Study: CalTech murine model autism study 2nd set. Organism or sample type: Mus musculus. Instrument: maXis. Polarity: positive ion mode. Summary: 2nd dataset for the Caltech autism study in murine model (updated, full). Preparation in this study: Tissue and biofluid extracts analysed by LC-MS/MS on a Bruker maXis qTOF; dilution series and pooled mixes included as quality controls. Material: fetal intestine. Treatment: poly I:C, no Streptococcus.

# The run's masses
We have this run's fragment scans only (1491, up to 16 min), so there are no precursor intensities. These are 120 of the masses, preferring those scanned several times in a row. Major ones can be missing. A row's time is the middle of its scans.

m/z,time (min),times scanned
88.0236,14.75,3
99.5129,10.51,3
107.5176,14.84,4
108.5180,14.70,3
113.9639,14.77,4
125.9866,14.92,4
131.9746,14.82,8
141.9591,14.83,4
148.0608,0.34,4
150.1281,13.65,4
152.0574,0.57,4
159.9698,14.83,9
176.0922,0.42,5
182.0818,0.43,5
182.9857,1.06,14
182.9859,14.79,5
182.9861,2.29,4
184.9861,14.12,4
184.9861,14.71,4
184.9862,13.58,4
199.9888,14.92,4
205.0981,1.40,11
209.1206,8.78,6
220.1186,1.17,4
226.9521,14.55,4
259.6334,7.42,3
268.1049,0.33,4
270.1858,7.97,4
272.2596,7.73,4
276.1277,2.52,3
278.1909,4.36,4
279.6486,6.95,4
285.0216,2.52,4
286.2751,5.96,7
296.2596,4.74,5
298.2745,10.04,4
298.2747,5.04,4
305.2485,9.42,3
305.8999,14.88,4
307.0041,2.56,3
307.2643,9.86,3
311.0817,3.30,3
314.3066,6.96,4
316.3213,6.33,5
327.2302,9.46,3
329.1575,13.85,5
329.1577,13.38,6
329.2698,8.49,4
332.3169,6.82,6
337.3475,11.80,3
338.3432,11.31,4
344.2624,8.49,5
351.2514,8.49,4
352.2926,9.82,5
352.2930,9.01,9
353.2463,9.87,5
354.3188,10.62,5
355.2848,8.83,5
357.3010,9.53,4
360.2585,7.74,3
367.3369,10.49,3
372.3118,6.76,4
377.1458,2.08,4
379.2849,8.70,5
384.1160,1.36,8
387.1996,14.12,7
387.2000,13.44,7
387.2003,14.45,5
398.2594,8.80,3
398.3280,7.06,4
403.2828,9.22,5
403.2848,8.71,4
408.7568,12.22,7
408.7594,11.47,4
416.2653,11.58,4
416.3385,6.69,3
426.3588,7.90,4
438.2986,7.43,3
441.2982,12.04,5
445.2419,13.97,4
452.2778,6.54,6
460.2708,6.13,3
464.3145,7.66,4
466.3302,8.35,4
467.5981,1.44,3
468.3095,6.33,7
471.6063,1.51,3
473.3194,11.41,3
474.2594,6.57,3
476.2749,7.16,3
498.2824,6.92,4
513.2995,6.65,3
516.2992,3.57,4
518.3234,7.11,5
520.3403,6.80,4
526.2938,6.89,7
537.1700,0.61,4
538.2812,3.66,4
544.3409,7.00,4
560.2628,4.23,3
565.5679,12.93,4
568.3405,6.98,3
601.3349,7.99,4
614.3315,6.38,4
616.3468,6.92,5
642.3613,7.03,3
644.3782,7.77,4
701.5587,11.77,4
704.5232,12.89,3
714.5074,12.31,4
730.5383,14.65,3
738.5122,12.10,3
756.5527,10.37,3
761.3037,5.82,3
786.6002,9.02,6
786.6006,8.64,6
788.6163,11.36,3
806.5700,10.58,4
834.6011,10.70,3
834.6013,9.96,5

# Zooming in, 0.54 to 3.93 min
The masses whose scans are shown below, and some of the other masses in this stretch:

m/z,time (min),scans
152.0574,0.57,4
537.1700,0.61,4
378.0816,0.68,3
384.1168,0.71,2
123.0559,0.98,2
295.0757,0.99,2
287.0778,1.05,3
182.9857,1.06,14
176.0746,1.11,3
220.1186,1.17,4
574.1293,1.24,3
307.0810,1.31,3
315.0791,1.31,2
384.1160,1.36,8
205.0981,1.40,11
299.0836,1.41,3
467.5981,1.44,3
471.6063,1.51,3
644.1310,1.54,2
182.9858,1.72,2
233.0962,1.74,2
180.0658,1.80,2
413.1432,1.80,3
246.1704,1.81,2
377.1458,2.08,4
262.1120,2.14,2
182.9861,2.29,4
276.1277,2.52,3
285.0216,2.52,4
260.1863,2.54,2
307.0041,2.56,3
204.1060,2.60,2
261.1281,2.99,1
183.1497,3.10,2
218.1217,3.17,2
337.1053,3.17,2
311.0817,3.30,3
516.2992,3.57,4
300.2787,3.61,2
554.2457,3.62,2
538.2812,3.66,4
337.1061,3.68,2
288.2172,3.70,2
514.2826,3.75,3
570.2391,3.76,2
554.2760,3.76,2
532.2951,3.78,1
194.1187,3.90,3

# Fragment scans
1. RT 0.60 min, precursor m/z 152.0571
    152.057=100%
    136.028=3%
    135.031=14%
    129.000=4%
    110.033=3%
The ion is C5H6N5O+. (p = 1.00).
Annotated peaks: 152.057 C5H6N5O+ (precursor); 135.031 C5H3N4O+ (NH3 lost)

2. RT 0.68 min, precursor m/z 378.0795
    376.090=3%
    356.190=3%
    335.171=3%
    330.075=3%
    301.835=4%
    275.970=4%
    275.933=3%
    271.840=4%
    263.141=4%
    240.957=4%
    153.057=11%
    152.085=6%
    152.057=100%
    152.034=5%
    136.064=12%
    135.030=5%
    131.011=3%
Unassigned.

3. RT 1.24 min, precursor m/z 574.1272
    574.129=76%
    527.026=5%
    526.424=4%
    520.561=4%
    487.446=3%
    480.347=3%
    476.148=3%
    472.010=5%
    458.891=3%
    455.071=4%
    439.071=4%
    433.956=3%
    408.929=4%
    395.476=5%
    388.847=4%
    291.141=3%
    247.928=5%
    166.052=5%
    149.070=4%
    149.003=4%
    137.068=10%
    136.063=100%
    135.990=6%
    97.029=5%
Tentative composition C19H25N7O12P+. A better scan would help confirm this. (p = 0.78).
Annotated peaks: 574.129 C19H25N7O12P+ (precursor); 455.071 C15H16N6O9P+ (C4H9NO3 lost); 97.029 C5H5O2+
Candidates for C19H24N7O12P [M+H]+, with the chance of each: Nc1ncnc2c1ncn2C1OC(CO)C(OP(=O)(O)OCC2OC(n3ccc(=O)[nH]c3=O)C(O)C2O)C1O, p=0.15; Uridylyladenosine, Nc1ncnc2c1ncn2C1OC(COP(=O)(O)OC2C(CO)OC(n3ccc(=O)[nH]c3=O)C2O)C(O)C1O, p=0.11; Nc1ncnc2c1ncn2C1OC(CC(OP(=O)(O)O)C2OC(n3ccc(=O)[nH]c3=O)C(O)C2O)C(O)C1O, p=0.05; Nc1ncnc2c1ncn2C1OC(CO)C(O)C1OP(=O)(O)OCC1OC(n2ccc(=O)[nH]c2=O)C(O)C1O, p=0.04; Nc1ncnc2c1ncn2C1OC(CC2(n3ccc(=O)[nH]c3=O)OC(COP(=O)(O)O)C(O)C2O)C(O)C1O, p=0.04; something else, p=0.61

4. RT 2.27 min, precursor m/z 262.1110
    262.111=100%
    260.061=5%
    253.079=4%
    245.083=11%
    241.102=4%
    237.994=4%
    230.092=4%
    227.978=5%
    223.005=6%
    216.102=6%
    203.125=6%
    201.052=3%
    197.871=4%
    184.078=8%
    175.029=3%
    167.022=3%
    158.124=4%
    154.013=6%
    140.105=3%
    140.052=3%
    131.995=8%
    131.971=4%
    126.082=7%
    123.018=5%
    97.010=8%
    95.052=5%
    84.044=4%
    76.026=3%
Neutral losses: NH3 to 245.083. Small ions: 84.044 C4H6NO+. Often a marker: 84.044 (glutamate or glutamine fragment); isomers are possible. Tentative formulas, best first: C11H20NO4S+ 0.09.

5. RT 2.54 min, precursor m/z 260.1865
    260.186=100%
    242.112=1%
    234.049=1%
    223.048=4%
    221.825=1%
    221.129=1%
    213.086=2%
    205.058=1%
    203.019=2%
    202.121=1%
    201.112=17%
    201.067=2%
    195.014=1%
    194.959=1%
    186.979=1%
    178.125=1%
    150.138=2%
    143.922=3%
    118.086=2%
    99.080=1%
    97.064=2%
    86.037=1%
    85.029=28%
The ion is C13H26NO4+. (p = 0.98).
Annotated peaks: 260.186 C13H26NO4+ (precursor); 201.112 C10H17O4+ (C3H9N lost); 118.086 C5H12NO2+ (C8H14O2 lost); 99.080 C6H11O+ (C7H15NO3 lost); 85.029 C4H5O2+ (C9H21NO2 lost)

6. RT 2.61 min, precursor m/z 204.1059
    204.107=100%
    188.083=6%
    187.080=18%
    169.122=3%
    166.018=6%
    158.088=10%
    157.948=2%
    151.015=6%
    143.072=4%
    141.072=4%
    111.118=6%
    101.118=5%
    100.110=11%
The ion is C9H18NO2S+. A better scan would help confirm this.

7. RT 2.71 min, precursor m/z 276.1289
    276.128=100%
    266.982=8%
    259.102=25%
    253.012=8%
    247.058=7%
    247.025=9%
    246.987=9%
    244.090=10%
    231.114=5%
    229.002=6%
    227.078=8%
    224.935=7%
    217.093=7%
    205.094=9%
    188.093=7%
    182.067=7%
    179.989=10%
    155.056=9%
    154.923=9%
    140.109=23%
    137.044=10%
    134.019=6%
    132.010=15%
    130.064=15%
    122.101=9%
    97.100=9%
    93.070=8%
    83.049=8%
Neutral losses: NH3 to 259.102. Small ions: 93.070 C7H9+.

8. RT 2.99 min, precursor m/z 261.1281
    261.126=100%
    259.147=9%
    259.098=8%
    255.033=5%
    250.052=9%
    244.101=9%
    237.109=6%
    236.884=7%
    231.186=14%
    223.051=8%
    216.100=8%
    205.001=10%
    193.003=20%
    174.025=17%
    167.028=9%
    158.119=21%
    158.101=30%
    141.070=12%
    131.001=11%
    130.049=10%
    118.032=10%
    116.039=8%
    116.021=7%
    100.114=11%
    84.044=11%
Neutral losses: NH3 to 244.101. Small ions: 141.070 C11H9+.

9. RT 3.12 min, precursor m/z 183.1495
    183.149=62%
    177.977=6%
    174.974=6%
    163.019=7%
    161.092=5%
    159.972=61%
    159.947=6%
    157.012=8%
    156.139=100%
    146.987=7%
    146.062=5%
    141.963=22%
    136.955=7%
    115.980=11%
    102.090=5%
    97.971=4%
Ion C10H19N2O+, likely [M+H]+ of C10H18N2O; structure open. (p = 0.78).
Annotated peaks: 183.149 C10H19N2O+ (precursor); 156.139 C9H18NO+ (HCN lost); 102.090 C5H12NO+ (C5H7N lost)

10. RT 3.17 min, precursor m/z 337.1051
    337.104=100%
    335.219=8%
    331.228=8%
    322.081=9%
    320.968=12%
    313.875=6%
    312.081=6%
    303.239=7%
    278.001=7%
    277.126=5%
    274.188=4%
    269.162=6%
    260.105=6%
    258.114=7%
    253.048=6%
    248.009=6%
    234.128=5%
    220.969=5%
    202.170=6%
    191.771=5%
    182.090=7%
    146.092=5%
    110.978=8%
The ion is C18H18NaO5+. Another ion of the same compound would help confirm this.

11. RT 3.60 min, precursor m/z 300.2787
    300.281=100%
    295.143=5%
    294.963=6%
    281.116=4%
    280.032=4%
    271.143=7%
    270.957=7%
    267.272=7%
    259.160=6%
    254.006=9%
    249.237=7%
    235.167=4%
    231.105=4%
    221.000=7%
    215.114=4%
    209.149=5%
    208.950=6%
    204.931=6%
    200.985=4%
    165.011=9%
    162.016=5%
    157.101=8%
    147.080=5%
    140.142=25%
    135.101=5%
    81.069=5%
Small ions: 81.069 C6H9+.

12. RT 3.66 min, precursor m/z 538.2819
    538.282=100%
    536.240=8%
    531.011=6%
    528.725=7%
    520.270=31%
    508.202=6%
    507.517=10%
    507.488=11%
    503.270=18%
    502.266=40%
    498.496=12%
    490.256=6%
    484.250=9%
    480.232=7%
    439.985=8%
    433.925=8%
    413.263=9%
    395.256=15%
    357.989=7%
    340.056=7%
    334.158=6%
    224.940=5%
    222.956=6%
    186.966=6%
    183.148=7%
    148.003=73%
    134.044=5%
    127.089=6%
Tentatively Taurocholic acid, CC(CCC(=O)NCCS(=O)(=O)O)C1CCC2C3C(O)CC4CC(O)CCC4(C)C3CC(O)C12C or a related isomer (C26H45NO7S, [M+Na]+). (p = 0.58).
Annotated peaks: 538.282 C26H45NNaO7S+ (precursor); 520.270 C26H43NNaO6S+ (H2O lost); 134.044 C4H8NO4+

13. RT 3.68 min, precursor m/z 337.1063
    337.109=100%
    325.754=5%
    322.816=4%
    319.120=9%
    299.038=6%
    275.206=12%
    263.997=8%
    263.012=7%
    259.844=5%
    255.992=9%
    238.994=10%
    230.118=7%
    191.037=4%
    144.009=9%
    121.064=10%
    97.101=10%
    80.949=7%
Tentative composition C20H17O5+. A better scan would help confirm this.

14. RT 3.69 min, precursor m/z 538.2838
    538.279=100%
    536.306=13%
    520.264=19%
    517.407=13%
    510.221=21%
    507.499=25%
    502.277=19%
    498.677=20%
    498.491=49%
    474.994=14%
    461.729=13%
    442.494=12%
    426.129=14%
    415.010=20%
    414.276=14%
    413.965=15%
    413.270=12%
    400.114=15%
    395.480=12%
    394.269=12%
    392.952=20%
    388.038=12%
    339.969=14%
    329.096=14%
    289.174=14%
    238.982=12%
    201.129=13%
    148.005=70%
Tentative composition C26H45NNaO7S+. Much of the strong signal is not assigned to this ion.

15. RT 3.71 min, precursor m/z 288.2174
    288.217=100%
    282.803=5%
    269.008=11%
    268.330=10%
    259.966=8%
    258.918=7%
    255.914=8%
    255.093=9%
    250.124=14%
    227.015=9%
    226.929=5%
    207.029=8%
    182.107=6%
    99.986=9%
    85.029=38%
The ion is C15H30NO4+.

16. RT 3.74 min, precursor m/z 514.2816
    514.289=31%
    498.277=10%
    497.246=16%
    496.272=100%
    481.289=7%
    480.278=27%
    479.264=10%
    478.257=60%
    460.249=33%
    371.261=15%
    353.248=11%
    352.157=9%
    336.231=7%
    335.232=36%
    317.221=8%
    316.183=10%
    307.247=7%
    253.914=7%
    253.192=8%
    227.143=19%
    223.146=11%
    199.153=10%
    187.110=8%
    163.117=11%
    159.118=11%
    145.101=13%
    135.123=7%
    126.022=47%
The ion is C26H44NO7S+. A better scan would help confirm this. (p = 0.94).
Annotated peaks: 514.289 C26H44NO7S+ (precursor); 496.272 C26H42NO6S+ (H2O lost); 353.248 C24H33O2+; 352.157 C18H26NO4S+ (C8H18O3 lost); 336.231 C23H30NO+; 227.143 C16H19O+; 199.153 C12H23S+; 145.101 C11H13+; 126.022 C2H8NO3S+
Candidates for C26H43NO7S [M+H]+, with the chance of each: 7-oxo-taurodeoxycholate, CC(CCC(=O)NCCS(=O)(=O)O)C1CCC2C3C(=O)CC4CC(O)CCC4(C)C3CC(O)C12C, p=0.17; CC(CCC(=O)NCCS(=O)(=O)O)C1CCC2C3C(O)CC4CC(O)CCC4(C)C3CC(=O)C12C, p=0.04; something else, p=0.79

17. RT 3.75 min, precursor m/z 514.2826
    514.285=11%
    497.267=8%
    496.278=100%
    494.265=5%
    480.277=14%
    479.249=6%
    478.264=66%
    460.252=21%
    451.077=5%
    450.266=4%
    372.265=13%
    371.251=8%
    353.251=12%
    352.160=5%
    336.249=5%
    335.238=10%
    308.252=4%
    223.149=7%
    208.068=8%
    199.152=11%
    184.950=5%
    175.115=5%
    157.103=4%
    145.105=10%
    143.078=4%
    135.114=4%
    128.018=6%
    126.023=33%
The ion is C26H44NO7S+. A better scan would help confirm this.

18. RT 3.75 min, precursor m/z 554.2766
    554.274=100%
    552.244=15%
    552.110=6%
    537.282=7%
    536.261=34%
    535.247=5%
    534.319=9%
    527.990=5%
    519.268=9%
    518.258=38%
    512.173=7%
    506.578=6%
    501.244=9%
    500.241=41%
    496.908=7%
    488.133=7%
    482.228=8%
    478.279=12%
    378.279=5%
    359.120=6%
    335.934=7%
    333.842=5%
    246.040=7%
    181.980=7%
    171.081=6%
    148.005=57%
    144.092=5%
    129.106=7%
Ion C26H45NNaO8S+, likely [M+Na]+ of C26H45NO8S; structure open. (p = 0.76).
Annotated peaks: 554.274 C26H45NNaO8S+ (precursor); 171.081 C12H11O+; 148.005 C2H7NNaO3S+

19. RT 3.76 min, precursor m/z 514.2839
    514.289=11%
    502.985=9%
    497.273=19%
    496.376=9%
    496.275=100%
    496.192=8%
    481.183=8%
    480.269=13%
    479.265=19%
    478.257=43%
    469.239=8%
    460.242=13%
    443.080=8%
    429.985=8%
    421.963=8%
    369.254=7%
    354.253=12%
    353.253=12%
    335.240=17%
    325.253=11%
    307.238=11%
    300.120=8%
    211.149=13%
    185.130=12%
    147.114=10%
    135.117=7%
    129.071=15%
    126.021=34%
Ion C26H44NO7S+, likely [M+H]+ of C26H43NO7S; structure open.

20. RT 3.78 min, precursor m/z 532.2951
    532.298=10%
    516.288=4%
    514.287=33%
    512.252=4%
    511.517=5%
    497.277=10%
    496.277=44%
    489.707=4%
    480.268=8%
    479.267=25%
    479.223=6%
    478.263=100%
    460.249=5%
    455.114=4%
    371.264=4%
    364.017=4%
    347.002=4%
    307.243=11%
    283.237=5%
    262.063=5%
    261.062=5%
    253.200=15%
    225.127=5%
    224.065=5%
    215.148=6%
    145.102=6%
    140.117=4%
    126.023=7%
Elutes with scan 18, and together they fit one molecule, C26H45NO8S, as [M+Na]+ there and [M+H]+ here. Tentatively CC(CC(O)C(=O)NCCS(=O)(=O)O)C1CCC2C3C(O)CC4CC(O)CCC4(C)C3CC(O)C12C or a related isomer (C26H45NO8S, [M+H]+). (p = 0.50).
Annotated peaks: 532.298 C26H46NO8S+ (precursor); 514.287 C26H44NO7S+ (H2O lost); 478.263 C26H40NO5S+ (3 H2O lost); 307.243 C23H31+; 253.200 C16H29S+; 225.127 C16H17O+; 215.148 C12H23OS+; 145.102 C11H13+; 126.023 C2H8NO3S+
Candidates for C26H45NO8S [M+H]+, with the chance of each: CC(CC(O)C(=O)NCCS(=O)(=O)O)C1CCC2C3C(O)CC4CC(O)CCC4(C)C3CC(O)C12C, p=0.16; CC(CC(O)C(=O)NCCS(=O)(=O)O)C1CC(O)C2C3C(O)CC4CC(O)CCC4(C)C3CCC12C, p=0.03; something else, p=0.81

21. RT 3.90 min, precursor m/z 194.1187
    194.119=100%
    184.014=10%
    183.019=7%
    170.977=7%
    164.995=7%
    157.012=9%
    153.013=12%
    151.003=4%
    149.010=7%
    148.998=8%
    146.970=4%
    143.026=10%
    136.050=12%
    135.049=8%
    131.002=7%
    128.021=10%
Tentative composition C11H16NO2+. A better scan would help confirm this.

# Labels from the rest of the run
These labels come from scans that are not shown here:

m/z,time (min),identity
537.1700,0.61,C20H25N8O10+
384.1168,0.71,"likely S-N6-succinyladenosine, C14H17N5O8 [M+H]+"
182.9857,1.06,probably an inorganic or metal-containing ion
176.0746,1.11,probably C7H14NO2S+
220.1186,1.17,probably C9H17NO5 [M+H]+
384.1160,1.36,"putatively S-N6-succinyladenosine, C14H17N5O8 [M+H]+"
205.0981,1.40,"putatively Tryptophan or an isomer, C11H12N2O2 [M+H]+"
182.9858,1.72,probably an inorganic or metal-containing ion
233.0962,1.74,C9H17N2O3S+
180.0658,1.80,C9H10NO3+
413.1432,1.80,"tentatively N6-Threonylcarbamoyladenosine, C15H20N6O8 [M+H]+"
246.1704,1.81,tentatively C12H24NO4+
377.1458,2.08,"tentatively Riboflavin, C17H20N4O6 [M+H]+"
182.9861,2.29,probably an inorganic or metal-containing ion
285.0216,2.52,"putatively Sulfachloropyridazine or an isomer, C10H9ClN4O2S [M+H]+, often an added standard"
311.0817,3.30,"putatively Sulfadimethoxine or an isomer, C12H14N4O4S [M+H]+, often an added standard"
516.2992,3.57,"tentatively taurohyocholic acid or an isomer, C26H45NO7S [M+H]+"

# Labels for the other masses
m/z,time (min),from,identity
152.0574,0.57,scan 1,C5H6N5O+
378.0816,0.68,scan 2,unknown
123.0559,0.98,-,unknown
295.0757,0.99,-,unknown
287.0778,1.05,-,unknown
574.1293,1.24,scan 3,tentatively C19H25N7O12P+
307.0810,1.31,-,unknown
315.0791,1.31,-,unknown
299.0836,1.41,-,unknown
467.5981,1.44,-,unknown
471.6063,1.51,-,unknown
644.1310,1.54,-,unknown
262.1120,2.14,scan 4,unknown
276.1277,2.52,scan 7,unknown
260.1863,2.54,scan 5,C13H26NO4+
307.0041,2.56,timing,"probably [M+Na]+ of the molecule that gives 285.0216 (putatively Sulfachloropyridazine or an isomer), often an added standard"
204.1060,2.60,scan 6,probably C9H18NO2S+
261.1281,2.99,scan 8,unknown
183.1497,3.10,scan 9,probably C10H18N2O [M+H]+
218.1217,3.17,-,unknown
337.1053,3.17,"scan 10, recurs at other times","probably C18H18NaO5+ (perhaps background, or a peak's tail)"
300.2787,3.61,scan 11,unknown
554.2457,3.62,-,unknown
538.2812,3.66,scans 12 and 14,"tentatively Taurocholic acid or an isomer, C26H45NO7S [M+Na]+"
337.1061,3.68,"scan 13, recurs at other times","tentatively C20H17O5+ (perhaps background, or a peak's tail)"
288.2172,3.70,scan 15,probably C15H30NO4+
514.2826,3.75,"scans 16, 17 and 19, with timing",probably [M+H-H2O]+ of the molecule that gives 532.2951 (C26H45NO8S)
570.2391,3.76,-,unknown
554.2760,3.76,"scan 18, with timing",probably [M+Na]+ of the molecule that gives 532.2951 (C26H45NO8S)
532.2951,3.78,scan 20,"tentatively CC(CC(O)C(=O)NCCS(=O)(=O)O)C1CCC2C3C(O)CC4CC(O)CCC4(C)C3CC(O)C12C or an isomer, C26H45NO8S [M+H]+"
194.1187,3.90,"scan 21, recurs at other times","tentatively C11H16NO2+ (perhaps background, or a peak's tail)"

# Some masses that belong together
- At 2.52 min, 2 masses probably come from one molecule, putatively Sulfachloropyridazine or an isomer (C10H9ClN4O2S), often an added standard: 285.0216 [M+H]+ and 307.0041 [M+Na]+.
- At 3.78 min, 3 masses probably come from one molecule, tentatively CC(CC(O)C(=O)NCCS(=O)(=O)O)C1CCC2C3C(O)CC4CC(O)CCC4(C)C3CC(O)C12C or an isomer (C26H45NO8S): 532.2951 [M+H]+, 554.2760 [M+Na]+ and 514.2826 [M+H-H2O]+.